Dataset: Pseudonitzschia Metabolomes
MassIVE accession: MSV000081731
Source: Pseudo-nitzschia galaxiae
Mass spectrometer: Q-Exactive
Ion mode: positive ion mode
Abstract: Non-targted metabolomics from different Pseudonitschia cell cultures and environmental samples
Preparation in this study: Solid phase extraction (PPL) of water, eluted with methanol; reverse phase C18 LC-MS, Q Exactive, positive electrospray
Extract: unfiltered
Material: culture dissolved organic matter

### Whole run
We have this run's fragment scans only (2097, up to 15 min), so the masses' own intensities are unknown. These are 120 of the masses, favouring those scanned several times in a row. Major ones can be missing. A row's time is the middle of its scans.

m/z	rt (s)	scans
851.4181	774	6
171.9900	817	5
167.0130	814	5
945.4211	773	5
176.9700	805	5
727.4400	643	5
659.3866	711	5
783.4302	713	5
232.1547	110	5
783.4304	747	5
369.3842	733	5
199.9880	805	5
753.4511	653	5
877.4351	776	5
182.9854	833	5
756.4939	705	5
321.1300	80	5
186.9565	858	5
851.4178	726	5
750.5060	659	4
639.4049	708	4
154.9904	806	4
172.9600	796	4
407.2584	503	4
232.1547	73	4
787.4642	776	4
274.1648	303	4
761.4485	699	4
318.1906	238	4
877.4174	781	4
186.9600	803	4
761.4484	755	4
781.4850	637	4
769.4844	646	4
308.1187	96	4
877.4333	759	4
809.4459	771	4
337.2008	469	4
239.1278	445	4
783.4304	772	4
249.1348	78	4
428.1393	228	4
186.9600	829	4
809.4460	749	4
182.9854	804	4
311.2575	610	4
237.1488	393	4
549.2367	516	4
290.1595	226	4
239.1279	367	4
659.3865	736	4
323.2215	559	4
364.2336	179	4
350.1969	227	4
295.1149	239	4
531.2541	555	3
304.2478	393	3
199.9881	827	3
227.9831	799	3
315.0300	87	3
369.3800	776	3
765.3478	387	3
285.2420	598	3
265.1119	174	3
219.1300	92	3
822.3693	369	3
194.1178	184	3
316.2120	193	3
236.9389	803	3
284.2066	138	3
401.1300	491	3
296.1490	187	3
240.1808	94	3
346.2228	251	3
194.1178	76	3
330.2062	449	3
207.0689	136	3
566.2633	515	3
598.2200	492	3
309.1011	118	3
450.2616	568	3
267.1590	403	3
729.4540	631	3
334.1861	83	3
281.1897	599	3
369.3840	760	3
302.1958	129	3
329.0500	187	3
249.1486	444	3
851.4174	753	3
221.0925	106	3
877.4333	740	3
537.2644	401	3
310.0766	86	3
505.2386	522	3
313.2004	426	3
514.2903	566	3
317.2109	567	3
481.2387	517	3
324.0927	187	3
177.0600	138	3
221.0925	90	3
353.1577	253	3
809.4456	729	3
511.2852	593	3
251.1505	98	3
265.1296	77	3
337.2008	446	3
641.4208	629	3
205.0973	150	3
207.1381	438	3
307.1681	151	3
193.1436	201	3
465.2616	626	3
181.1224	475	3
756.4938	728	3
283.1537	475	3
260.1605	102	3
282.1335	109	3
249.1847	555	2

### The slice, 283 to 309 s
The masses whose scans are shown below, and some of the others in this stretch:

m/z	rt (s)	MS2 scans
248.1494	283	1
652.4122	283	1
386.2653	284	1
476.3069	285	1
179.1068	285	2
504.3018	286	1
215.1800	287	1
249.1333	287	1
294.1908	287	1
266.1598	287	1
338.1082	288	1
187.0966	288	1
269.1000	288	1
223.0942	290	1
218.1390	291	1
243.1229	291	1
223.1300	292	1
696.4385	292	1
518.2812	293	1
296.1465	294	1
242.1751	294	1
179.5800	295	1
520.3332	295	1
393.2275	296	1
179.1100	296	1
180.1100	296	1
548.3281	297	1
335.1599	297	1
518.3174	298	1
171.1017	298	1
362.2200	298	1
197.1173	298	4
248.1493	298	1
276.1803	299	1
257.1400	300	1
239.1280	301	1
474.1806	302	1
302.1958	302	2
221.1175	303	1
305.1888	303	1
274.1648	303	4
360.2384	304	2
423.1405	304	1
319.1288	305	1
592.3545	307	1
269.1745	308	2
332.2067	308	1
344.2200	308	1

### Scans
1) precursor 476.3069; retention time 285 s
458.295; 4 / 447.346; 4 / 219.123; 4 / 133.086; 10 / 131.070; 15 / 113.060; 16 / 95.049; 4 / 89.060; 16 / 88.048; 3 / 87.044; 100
Tentatively decaethylene glycol, OCCOCCOCCOCCOCCOCCOCCOCCOCCOCCO (C20H42O11, [M+NH4]+). Class: Organooxygen compounds.
Candidates for C20H42O11 [M+NH4]+, with the chance of each:
- 0.59 decaethylene glycol, OCCOCCOCCOCCOCCOCCOCCOCCOCCOCCO
- 0.03 COC(COCCOCCOCCOCCOCCOCCOCCOCCO)OC
- 0.38 none of these
Fragment ions:
- m/z 219.123 C10H19O5+
- m/z 133.086 C6H13O3+
- m/z 131.070 C6H11O3+
- m/z 113.060 C6H9O2+
- m/z 95.049 C6H7O+
- m/z 89.060 C4H9O2+
- m/z 87.044 C4H7O2+

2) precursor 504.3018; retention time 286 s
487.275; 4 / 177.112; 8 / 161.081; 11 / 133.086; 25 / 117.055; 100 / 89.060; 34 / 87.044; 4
[M+NH4]+ of C21H42O12, probably COC(=O)COCCOCCOCCOCCOCCOCCOCCOCCOCCO. Class: Carboxylic acids and derivatives.
Candidates for C21H42O12 [M+NH4]+, with the chance of each:
- 0.78 COC(=O)COCCOCCOCCOCCOCCOCCOCCOCCOCCO
- 0.22 none of these
Fragment ions:
- m/z 177.112 C8H17O4+
- m/z 161.081 C7H13O4+
- m/z 133.086 C6H13O3+
- m/z 117.055 C5H9O3+
- m/z 89.060 C4H9O2+
- m/z 87.044 C4H7O2+

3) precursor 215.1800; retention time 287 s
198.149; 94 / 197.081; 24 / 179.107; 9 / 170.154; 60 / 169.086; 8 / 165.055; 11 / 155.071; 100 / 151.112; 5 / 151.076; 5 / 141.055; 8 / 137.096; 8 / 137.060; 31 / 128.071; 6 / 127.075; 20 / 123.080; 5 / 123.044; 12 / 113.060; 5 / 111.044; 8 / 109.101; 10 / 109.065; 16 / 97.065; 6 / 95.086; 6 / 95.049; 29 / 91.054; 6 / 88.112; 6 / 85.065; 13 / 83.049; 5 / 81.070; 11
Low-mass fragments fit 109.101 C8H13+, 95.086 C7H11+, 91.054 C7H7+, 81.070 C6H9+.

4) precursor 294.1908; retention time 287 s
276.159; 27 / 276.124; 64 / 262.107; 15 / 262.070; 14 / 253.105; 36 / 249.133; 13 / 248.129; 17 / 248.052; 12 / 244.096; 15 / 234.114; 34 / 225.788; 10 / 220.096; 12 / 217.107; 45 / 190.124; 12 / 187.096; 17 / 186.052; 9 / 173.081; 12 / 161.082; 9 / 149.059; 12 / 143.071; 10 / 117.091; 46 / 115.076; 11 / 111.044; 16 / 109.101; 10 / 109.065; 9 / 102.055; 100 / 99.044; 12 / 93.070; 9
Tentative composition C13H28NO6+. This scan alone may not settle the call.

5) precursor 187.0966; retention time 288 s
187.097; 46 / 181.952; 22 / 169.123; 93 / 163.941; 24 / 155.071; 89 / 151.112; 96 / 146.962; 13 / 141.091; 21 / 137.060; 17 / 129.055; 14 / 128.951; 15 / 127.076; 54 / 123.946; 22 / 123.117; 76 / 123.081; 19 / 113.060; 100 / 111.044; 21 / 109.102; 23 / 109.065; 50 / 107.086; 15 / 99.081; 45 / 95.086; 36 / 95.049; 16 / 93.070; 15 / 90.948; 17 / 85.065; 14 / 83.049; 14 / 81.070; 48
Likely formula C9H14O4 ([M+H]+, ion C9H15O4+).
Fragment ions:
- m/z 187.097 C9H15O4+ precursor
- m/z 155.071 C8H11O3+
- m/z 141.091 C8H13O2+
- m/z 137.060 C8H9O2+
- m/z 129.055 C6H9O3+
- m/z 127.076 C7H11O2+
- m/z 123.081 C8H11O+
- m/z 113.060 C6H9O2+
- m/z 111.044 C6H7O2+
- m/z 109.102 C8H13+
- m/z 109.065 C7H9O+
- m/z 107.086 C8H11+
- m/z 99.081 C6H11O+
- m/z 95.086 C7H11+
- m/z 95.049 C6H7O+
- m/z 93.070 C7H9+
- m/z 85.065 C5H9O+
- m/z 83.049 C5H7O+
- m/z 81.070 C6H9+

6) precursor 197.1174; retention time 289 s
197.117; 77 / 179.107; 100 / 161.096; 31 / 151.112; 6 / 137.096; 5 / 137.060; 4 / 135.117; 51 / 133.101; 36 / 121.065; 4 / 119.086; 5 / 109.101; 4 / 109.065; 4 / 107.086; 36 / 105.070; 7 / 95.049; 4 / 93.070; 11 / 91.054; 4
Neutral formula C11H16O3 ([M+H]+); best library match Loliolide, SMILES CC1(C)CC(O)CC2(C)OC(=O)C=C12. Isomers are not excluded. Belongs to Organoheterocyclic compounds / Benzofurans.
Fragment ions:
- m/z 197.117 C11H17O3+ precursor
- m/z 179.107 C11H15O2+
- m/z 161.096 C11H13O+
- m/z 151.112 C10H15O+
- m/z 137.096 C9H13O+
- m/z 137.060 C8H9O2+
- m/z 135.117 C10H15+
- m/z 133.101 C10H13+
- m/z 121.065 C8H9O+
- m/z 119.086 C9H11+
- m/z 109.101 C8H13+
- m/z 109.065 C7H9O+
- m/z 107.086 C8H11+
- m/z 105.070 C8H9+
- m/z 95.049 C6H7O+
- m/z 93.070 C7H9+
- m/z 91.054 C7H7+

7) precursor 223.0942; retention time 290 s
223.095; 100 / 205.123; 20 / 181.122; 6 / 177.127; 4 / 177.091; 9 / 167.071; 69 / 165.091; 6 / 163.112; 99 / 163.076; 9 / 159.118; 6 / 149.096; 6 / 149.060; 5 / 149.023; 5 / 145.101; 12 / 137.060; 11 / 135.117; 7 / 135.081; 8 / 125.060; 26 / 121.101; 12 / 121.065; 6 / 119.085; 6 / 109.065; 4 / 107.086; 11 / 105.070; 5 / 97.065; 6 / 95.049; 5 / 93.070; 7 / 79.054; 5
Likely formula C10H16O4 ([M+Na]+, ion C10H16NaO4+).

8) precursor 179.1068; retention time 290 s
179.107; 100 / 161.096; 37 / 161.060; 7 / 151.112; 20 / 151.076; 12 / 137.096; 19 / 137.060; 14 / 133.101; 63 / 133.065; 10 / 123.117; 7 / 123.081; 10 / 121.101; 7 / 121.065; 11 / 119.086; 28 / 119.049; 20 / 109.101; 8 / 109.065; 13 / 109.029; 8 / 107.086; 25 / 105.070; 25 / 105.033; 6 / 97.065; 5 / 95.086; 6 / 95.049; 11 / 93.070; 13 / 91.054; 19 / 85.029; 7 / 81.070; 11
Ion formula C11H15O2+; adduct and structure open.
Fragment ions:
- m/z 179.107 C11H15O2+ precursor
- m/z 161.096 C11H13O+
- m/z 151.112 C10H15O+
- m/z 151.076 C9H11O2+
- m/z 137.096 C9H13O+
- m/z 137.060 C8H9O2+
- m/z 133.101 C10H13+
- m/z 133.065 C9H9O+
- m/z 123.117 C9H15+
- m/z 123.081 C8H11O+
- m/z 121.101 C9H13+
- m/z 121.065 C8H9O+
- m/z 119.086 C9H11+
- m/z 119.049 C8H7O+
- m/z 109.101 C8H13+
- m/z 109.065 C7H9O+
- m/z 109.029 C6H5O2+
- m/z 107.086 C8H11+
- m/z 105.070 C8H9+
- m/z 105.033 C7H5O+
- m/z 97.065 C6H9O+
- m/z 95.086 C7H11+
- m/z 95.049 C6H7O+
- m/z 93.070 C7H9+
- m/z 91.054 C7H7+
- m/z 85.029 C4H5O2+
- m/z 81.070 C6H9+

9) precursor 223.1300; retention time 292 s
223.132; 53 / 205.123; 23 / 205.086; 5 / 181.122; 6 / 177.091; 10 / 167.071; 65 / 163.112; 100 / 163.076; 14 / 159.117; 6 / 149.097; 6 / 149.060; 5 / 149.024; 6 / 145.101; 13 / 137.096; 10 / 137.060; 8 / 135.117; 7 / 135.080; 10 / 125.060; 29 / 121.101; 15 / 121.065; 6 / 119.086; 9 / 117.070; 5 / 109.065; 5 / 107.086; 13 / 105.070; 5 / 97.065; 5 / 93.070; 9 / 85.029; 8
Ion formula C13H19O3+; adduct and structure open.
Fragment ions:
- m/z 223.132 C13H19O3+ precursor
- m/z 205.123 C13H17O2+
- m/z 181.122 C11H17O2+
- m/z 177.091 C11H13O2+
- m/z 167.071 C9H11O3+
- m/z 163.112 C11H15O+
- m/z 163.076 C10H11O2+
- m/z 159.117 C12H15+
- m/z 149.097 C10H13O+
- m/z 149.060 C9H9O2+
- m/z 145.101 C11H13+
- m/z 137.096 C9H13O+
- m/z 137.060 C8H9O2+
- m/z 135.117 C10H15+
- m/z 135.080 C9H11O+
- m/z 125.060 C7H9O2+
- m/z 121.101 C9H13+
- m/z 121.065 C8H9O+
- m/z 119.086 C9H11+
- m/z 117.070 C9H9+
- m/z 109.065 C7H9O+
- m/z 107.086 C8H11+
- m/z 105.070 C8H9+
- m/z 97.065 C6H9O+
- m/z 93.070 C7H9+
- m/z 85.029 C4H5O2+

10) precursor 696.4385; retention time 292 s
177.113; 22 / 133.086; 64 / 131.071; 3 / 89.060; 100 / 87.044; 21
[M+NH4]+ of C30H62O16, probably HO-PEG15-OH, OCCOCCOCCOCCOCCOCCOCCOCCOCCOCCOCCOCCOCCOCCOCCO. Class: Organooxygen compounds.
Candidates for C30H62O16 [M+NH4]+, with the chance of each:
- 0.89 HO-PEG15-OH, OCCOCCOCCOCCOCCOCCOCCOCCOCCOCCOCCOCCOCCOCCOCCO
- 0.11 none of these
Fragment ions:
- m/z 177.113 C8H17O4+
- m/z 133.086 C6H13O3+
- m/z 89.060 C4H9O2+
- m/z 87.044 C4H7O2+

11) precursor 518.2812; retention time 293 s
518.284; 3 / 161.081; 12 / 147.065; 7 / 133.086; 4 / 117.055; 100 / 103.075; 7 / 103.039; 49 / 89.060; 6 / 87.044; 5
Tentatively COC(=O)COCCOCCOCCOCCOCCOCCOCCOCCOCC(=O)O (C21H40O13, [M+NH4]+). Class: Carboxylic acids and derivatives.
Candidates for C21H40O13 [M+NH4]+, with the chance of each:
- 0.67 COC(=O)COCCOCCOCCOCCOCCOCCOCCOCCOCC(=O)O
- 0.33 none of these
Fragment ions:
- m/z 518.284 C21H44NO13+ precursor
- m/z 161.081 C7H13O4+
- m/z 147.065 C6H11O4+
- m/z 133.086 C6H13O3+
- m/z 117.055 C5H9O3+
- m/z 103.075 C5H11O2+
- m/z 103.039 C4H7O3+
- m/z 89.060 C4H9O2+
- m/z 87.044 C4H7O2+

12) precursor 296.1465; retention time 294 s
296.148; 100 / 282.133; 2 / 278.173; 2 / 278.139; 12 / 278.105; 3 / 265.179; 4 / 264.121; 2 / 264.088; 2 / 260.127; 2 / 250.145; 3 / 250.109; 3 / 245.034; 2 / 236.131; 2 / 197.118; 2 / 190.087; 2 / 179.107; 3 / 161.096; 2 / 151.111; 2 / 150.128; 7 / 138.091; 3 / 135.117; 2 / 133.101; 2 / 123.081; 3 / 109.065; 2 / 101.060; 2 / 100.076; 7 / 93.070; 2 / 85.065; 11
Ion formula C13H23NNaO5+; adduct and structure open. Class: Fatty Acyls. This ion alone may not settle the call.
Fragment ions:
- m/z 296.148 C13H23NNaO5+ precursor
- m/z 264.121 C12H19NNaO4+
- m/z 197.118 C11H17O3+
- m/z 190.087 C11H12NO2+
- m/z 179.107 C11H15O2+
- m/z 161.096 C11H13O+
- m/z 151.111 C10H15O+
- m/z 150.128 C10H16N+
- m/z 138.091 C8H12NO+
- m/z 135.117 C10H15+
- m/z 133.101 C10H13+
- m/z 123.081 C8H11O+
- m/z 109.065 C7H9O+
- m/z 101.060 C5H9O2+
- m/z 100.076 C5H10NO+
- m/z 93.070 C7H9+
- m/z 85.065 C5H9O+

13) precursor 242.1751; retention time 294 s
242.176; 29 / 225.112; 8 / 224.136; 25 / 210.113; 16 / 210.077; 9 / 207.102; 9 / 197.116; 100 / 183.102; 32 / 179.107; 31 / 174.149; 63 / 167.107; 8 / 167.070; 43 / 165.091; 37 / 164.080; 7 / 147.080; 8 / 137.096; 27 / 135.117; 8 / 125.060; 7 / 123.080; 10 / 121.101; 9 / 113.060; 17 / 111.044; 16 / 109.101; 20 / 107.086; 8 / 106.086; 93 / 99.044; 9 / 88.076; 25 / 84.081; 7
Tentative composition C13H24NO3+. This spectrum alone may not be enough to confirm it.
Fragment ions:
- m/z 242.176 C13H24NO3+ precursor
- m/z 183.102 C10H15O3+
- m/z 179.107 C11H15O2+
- m/z 174.149 C9H20NO2+
- m/z 167.107 C10H15O2+
- m/z 165.091 C10H13O2+
- m/z 147.080 C10H11O+
- m/z 137.096 C9H13O+
- m/z 135.117 C10H15+
- m/z 125.060 C7H9O2+
- m/z 123.080 C8H11O+
- m/z 121.101 C9H13+
- m/z 113.060 C6H9O2+
- m/z 111.044 C6H7O2+
- m/z 109.101 C8H13+
- m/z 107.086 C8H11+
- m/z 99.044 C5H7O2+

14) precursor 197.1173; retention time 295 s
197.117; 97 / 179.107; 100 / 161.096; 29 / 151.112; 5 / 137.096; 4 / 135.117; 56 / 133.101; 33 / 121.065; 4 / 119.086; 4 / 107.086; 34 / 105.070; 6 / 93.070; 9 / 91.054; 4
Loliolide, C11H16O3, [M+H]+, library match (level 2). SMILES CC1(C)CC(O)CC2(C)OC(=O)C=C12. Belongs to Benzofurans.
Fragment ions:
- m/z 197.117 C11H17O3+ precursor
- m/z 179.107 C11H15O2+
- m/z 161.096 C11H13O+
- m/z 151.112 C10H15O+
- m/z 137.096 C9H13O+
- m/z 135.117 C10H15+
- m/z 133.101 C10H13+
- m/z 121.065 C8H9O+
- m/z 119.086 C9H11+
- m/z 107.086 C8H11+
- m/z 105.070 C8H9+
- m/z 93.070 C7H9+
- m/z 91.054 C7H7+

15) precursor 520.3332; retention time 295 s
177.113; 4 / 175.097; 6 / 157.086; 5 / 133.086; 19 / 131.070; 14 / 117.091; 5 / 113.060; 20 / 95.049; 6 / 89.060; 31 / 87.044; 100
[M+NH4]+ of C22H46O12, probably undecaethylene glycol, OCCOCCOCCOCCOCCOCCOCCOCCOCCOCCOCCO. Class: Organooxygen compounds.
Candidates for C22H46O12 [M+NH4]+, with the chance of each:
- 0.71 undecaethylene glycol, OCCOCCOCCOCCOCCOCCOCCOCCOCCOCCOCCO
- 0.29 none of these
Fragment ions:
- m/z 175.097 C8H15O4+
- m/z 157.086 C8H13O3+
- m/z 133.086 C6H13O3+
- m/z 131.070 C6H11O3+
- m/z 117.091 C6H13O2+
- m/z 113.060 C6H9O2+
- m/z 95.049 C6H7O+
- m/z 89.060 C4H9O2+
- m/z 87.044 C4H7O2+

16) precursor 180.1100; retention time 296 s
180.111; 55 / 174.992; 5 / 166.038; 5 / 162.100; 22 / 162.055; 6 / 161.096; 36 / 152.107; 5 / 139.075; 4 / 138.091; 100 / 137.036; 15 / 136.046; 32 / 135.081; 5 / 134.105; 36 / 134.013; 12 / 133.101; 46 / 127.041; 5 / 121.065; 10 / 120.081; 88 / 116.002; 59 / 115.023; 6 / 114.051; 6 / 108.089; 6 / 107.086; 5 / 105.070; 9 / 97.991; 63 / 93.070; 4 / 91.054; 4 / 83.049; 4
Mass differences fit H2O to 162.100, CH2O2 to 134.105.

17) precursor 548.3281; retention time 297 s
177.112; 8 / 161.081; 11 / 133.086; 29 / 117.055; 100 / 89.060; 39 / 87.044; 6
[M+NH4]+ of C23H46O13, probably COC(=O)COCCOCCOCCOCCOCCOCCOCCOCCOCCOCCO. Class: Carboxylic acids and derivatives.
Candidates for C23H46O13 [M+NH4]+, with the chance of each:
- 0.73 COC(=O)COCCOCCOCCOCCOCCOCCOCCOCCOCCOCCO
- 0.04 O=C(O)CCOCCOCCOCCOCCOCCOCCOCCOCCOCCOCCO
- 0.23 none of these
Fragment ions:
- m/z 177.112 C8H17O4+
- m/z 161.081 C7H13O4+
- m/z 133.086 C6H13O3+
- m/z 117.055 C5H9O3+
- m/z 89.060 C4H9O2+
- m/z 87.044 C4H7O2+

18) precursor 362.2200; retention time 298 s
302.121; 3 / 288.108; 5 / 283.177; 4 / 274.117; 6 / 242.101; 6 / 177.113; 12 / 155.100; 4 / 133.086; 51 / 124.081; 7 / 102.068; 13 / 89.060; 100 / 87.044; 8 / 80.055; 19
Low-mass fragments fit 133.086 C6H13O3+, 89.060 C4H9O2+, 87.044 C4H7O2+. Commonly read as 133.086 (polyethylene glycol unit), 89.060 (polyethylene glycol unit), though other structures fit.

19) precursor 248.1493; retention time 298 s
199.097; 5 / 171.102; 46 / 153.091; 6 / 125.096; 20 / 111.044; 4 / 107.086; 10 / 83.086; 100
Likely formula C11H18O5 ([M+NH4]+, ion C11H22NO5+).
Fragment ions:
- m/z 199.097 C10H15O4+
- m/z 171.102 C9H15O3+
- m/z 153.091 C9H13O2+
- m/z 125.096 C8H13O+
- m/z 111.044 C6H7O2+
- m/z 107.086 C8H11+
- m/z 83.086 C6H11+

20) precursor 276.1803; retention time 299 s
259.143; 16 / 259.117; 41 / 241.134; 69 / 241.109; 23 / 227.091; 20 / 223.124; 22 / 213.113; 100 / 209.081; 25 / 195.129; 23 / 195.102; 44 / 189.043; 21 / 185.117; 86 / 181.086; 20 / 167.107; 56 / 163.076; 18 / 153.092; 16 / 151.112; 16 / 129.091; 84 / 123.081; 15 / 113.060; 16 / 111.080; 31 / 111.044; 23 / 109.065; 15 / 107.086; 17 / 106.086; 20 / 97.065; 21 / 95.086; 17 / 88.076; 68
Tentative composition C13H26NO5+. This scan alone may not settle the call.
Fragment ions:
- m/z 213.113 C11H17O4+
- m/z 195.102 C11H15O3+
- m/z 185.117 C10H17O3+
- m/z 181.086 C10H13O3+
- m/z 167.107 C10H15O2+
- m/z 163.076 C10H11O2+
- m/z 151.112 C10H15O+
- m/z 129.091 C7H13O2+
- m/z 123.081 C8H11O+
- m/z 113.060 C6H9O2+
- m/z 111.080 C7H11O+
- m/z 111.044 C6H7O2+
- m/z 109.065 C7H9O+
- m/z 107.086 C8H11+
- m/z 106.086 C4H12NO2+
- m/z 97.065 C6H9O+
- m/z 95.086 C7H11+
- m/z 88.076 C4H10NO+

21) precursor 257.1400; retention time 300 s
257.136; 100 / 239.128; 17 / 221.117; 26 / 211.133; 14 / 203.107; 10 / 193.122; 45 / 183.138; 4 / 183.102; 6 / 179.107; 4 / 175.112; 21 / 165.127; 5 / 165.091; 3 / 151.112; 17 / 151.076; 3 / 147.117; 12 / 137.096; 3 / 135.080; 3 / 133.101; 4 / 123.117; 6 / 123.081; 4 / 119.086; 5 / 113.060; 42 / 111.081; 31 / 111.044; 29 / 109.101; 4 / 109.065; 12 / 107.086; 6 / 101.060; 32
Low-mass fragments fit 165.127 C11H17O+, 165.091 C10H13O2+, 151.112 C10H15O+, 151.076 C9H11O2+, 147.117 C11H15+, 137.096 C9H13O+, 135.080 C9H11O+, 133.101 C10H13+, 123.117 C9H15+, 123.081 C8H11O+, 119.086 C9H11+, 113.060 C6H9O2+, 111.081 C7H11O+, 111.044 C6H7O2+, 109.101 C8H13+, 109.065 C7H9O+, 107.086 C8H11+, 101.060 C5H9O2+.

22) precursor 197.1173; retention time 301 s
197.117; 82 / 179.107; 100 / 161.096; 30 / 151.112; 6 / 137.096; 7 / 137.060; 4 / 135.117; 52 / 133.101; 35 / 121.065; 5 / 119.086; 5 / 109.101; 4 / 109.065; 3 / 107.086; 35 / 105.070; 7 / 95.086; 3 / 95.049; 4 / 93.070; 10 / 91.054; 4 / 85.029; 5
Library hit: Loliolide; C11H16O3; [M+H]+; CC1(C)CC(O)CC2(C)OC(=O)C=C12. A positional isomer or stereoisomer could give the same spectrum. (Benzofurans).
Fragment ions:
- m/z 197.117 C11H17O3+ precursor
- m/z 179.107 C11H15O2+
- m/z 161.096 C11H13O+
- m/z 151.112 C10H15O+
- m/z 137.096 C9H13O+
- m/z 137.060 C8H9O2+
- m/z 135.117 C10H15+
- m/z 133.101 C10H13+
- m/z 121.065 C8H9O+
- m/z 119.086 C9H11+
- m/z 109.101 C8H13+
- m/z 109.065 C7H9O+
- m/z 107.086 C8H11+
- m/z 105.070 C8H9+
- m/z 95.086 C7H11+
- m/z 95.049 C6H7O+
- m/z 93.070 C7H9+
- m/z 91.054 C7H7+

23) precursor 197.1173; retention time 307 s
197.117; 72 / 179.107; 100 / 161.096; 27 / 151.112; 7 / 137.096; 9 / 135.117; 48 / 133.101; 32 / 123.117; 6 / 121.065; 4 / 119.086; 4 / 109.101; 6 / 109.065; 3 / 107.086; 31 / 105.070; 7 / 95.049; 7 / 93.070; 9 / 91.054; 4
C11H16O3, seen as [M+H]+. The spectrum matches Loliolide, CC1(C)CC(O)CC2(C)OC(=O)C=C12 (MSI level 2). (Benzofurans).
Fragment ions:
- m/z 197.117 C11H17O3+ precursor
- m/z 179.107 C11H15O2+
- m/z 161.096 C11H13O+
- m/z 151.112 C10H15O+
- m/z 137.096 C9H13O+
- m/z 135.117 C10H15+
- m/z 133.101 C10H13+
- m/z 123.117 C9H15+
- m/z 121.065 C8H9O+
- m/z 119.086 C9H11+
- m/z 109.101 C8H13+
- m/z 109.065 C7H9O+
- m/z 107.086 C8H11+
- m/z 105.070 C8H9+
- m/z 95.049 C6H7O+
- m/z 93.070 C7H9+
- m/z 91.054 C7H7+

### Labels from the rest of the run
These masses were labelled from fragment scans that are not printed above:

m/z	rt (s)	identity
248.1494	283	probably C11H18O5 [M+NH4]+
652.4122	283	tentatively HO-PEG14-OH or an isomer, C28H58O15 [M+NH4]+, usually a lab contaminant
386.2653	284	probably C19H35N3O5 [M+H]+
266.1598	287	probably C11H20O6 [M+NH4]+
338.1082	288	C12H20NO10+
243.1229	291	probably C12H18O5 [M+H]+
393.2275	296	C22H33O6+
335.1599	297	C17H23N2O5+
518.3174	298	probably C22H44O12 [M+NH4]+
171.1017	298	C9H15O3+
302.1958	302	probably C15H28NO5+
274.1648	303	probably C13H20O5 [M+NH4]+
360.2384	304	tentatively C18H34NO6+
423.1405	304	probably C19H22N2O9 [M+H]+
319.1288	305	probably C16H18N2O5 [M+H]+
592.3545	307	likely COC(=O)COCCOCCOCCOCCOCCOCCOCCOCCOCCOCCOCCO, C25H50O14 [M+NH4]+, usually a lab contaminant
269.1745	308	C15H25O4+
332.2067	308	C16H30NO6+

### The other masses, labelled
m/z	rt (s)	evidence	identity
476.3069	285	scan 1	tentatively decaethylene glycol, C20H42O11 [M+NH4]+, usually a lab contaminant
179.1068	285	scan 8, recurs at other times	C11H15O2+ (perhaps background, or a peak's tail)
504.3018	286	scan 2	likely COC(=O)COCCOCCOCCOCCOCCOCCOCCOCCOCCO, C21H42O12 [M+NH4]+, usually a lab contaminant
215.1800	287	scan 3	unassigned
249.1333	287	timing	probably [M+H]+ of the molecule that gives 266.1598 (C11H20O6)
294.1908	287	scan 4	tentatively C13H28NO6+
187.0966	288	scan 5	probably C9H14O4 [M+H]+
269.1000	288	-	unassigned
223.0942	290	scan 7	probably C10H16O4 [M+Na]+
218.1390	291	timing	probably [M+NH4]+ of the molecule that gives 223.0942 (C10H16O4)
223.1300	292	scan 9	C13H19O3+
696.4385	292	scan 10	likely HO-PEG15-OH, C30H62O16 [M+NH4]+, usually a lab contaminant
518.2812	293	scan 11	tentatively COC(=O)COCCOCCOCCOCCOCCOCCOCCOCCOCC(=O)O, C21H40O13 [M+NH4]+, usually a lab contaminant
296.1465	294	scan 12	probably C13H23NNaO5+
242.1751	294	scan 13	tentatively C13H24NO3+
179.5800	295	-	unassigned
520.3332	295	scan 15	likely undecaethylene glycol, C22H46O12 [M+NH4]+, usually a lab contaminant
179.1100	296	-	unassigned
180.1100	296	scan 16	unassigned
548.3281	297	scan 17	likely COC(=O)COCCOCCOCCOCCOCCOCCOCCOCCOCCOCCO, C23H46O13 [M+NH4]+, usually a lab contaminant
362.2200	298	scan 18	unassigned
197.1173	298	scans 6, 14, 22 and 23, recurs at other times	putatively Loliolide, C11H16O3 [M+H]+ (perhaps background, or a peak's tail)
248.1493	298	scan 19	probably C11H18O5 [M+NH4]+
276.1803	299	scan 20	tentatively C13H26NO5+
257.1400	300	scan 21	unassigned
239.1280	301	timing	probably [M+H-H2O]+ of the molecule that gives 274.1648 (C13H20O5)
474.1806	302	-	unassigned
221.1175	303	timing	probably [M+H-2H2O]+ of the molecule that gives 274.1648 (C13H20O5)
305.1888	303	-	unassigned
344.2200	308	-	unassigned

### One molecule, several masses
- At 287 s, 2 masses probably come from one molecule, C11H20O6: 266.1598 [M+NH4]+ and 249.1333 [M+H]+.
- At 290 s, 2 masses probably come from one molecule, C10H16O4: 223.0942 [M+Na]+ and 218.1390 [M+NH4]+.
- At 303 s, 3 masses probably come from one molecule, C13H20O5: 274.1648 [M+NH4]+, 239.1280 [M+H-H2O]+ and 221.1175 [M+H-2H2O]+.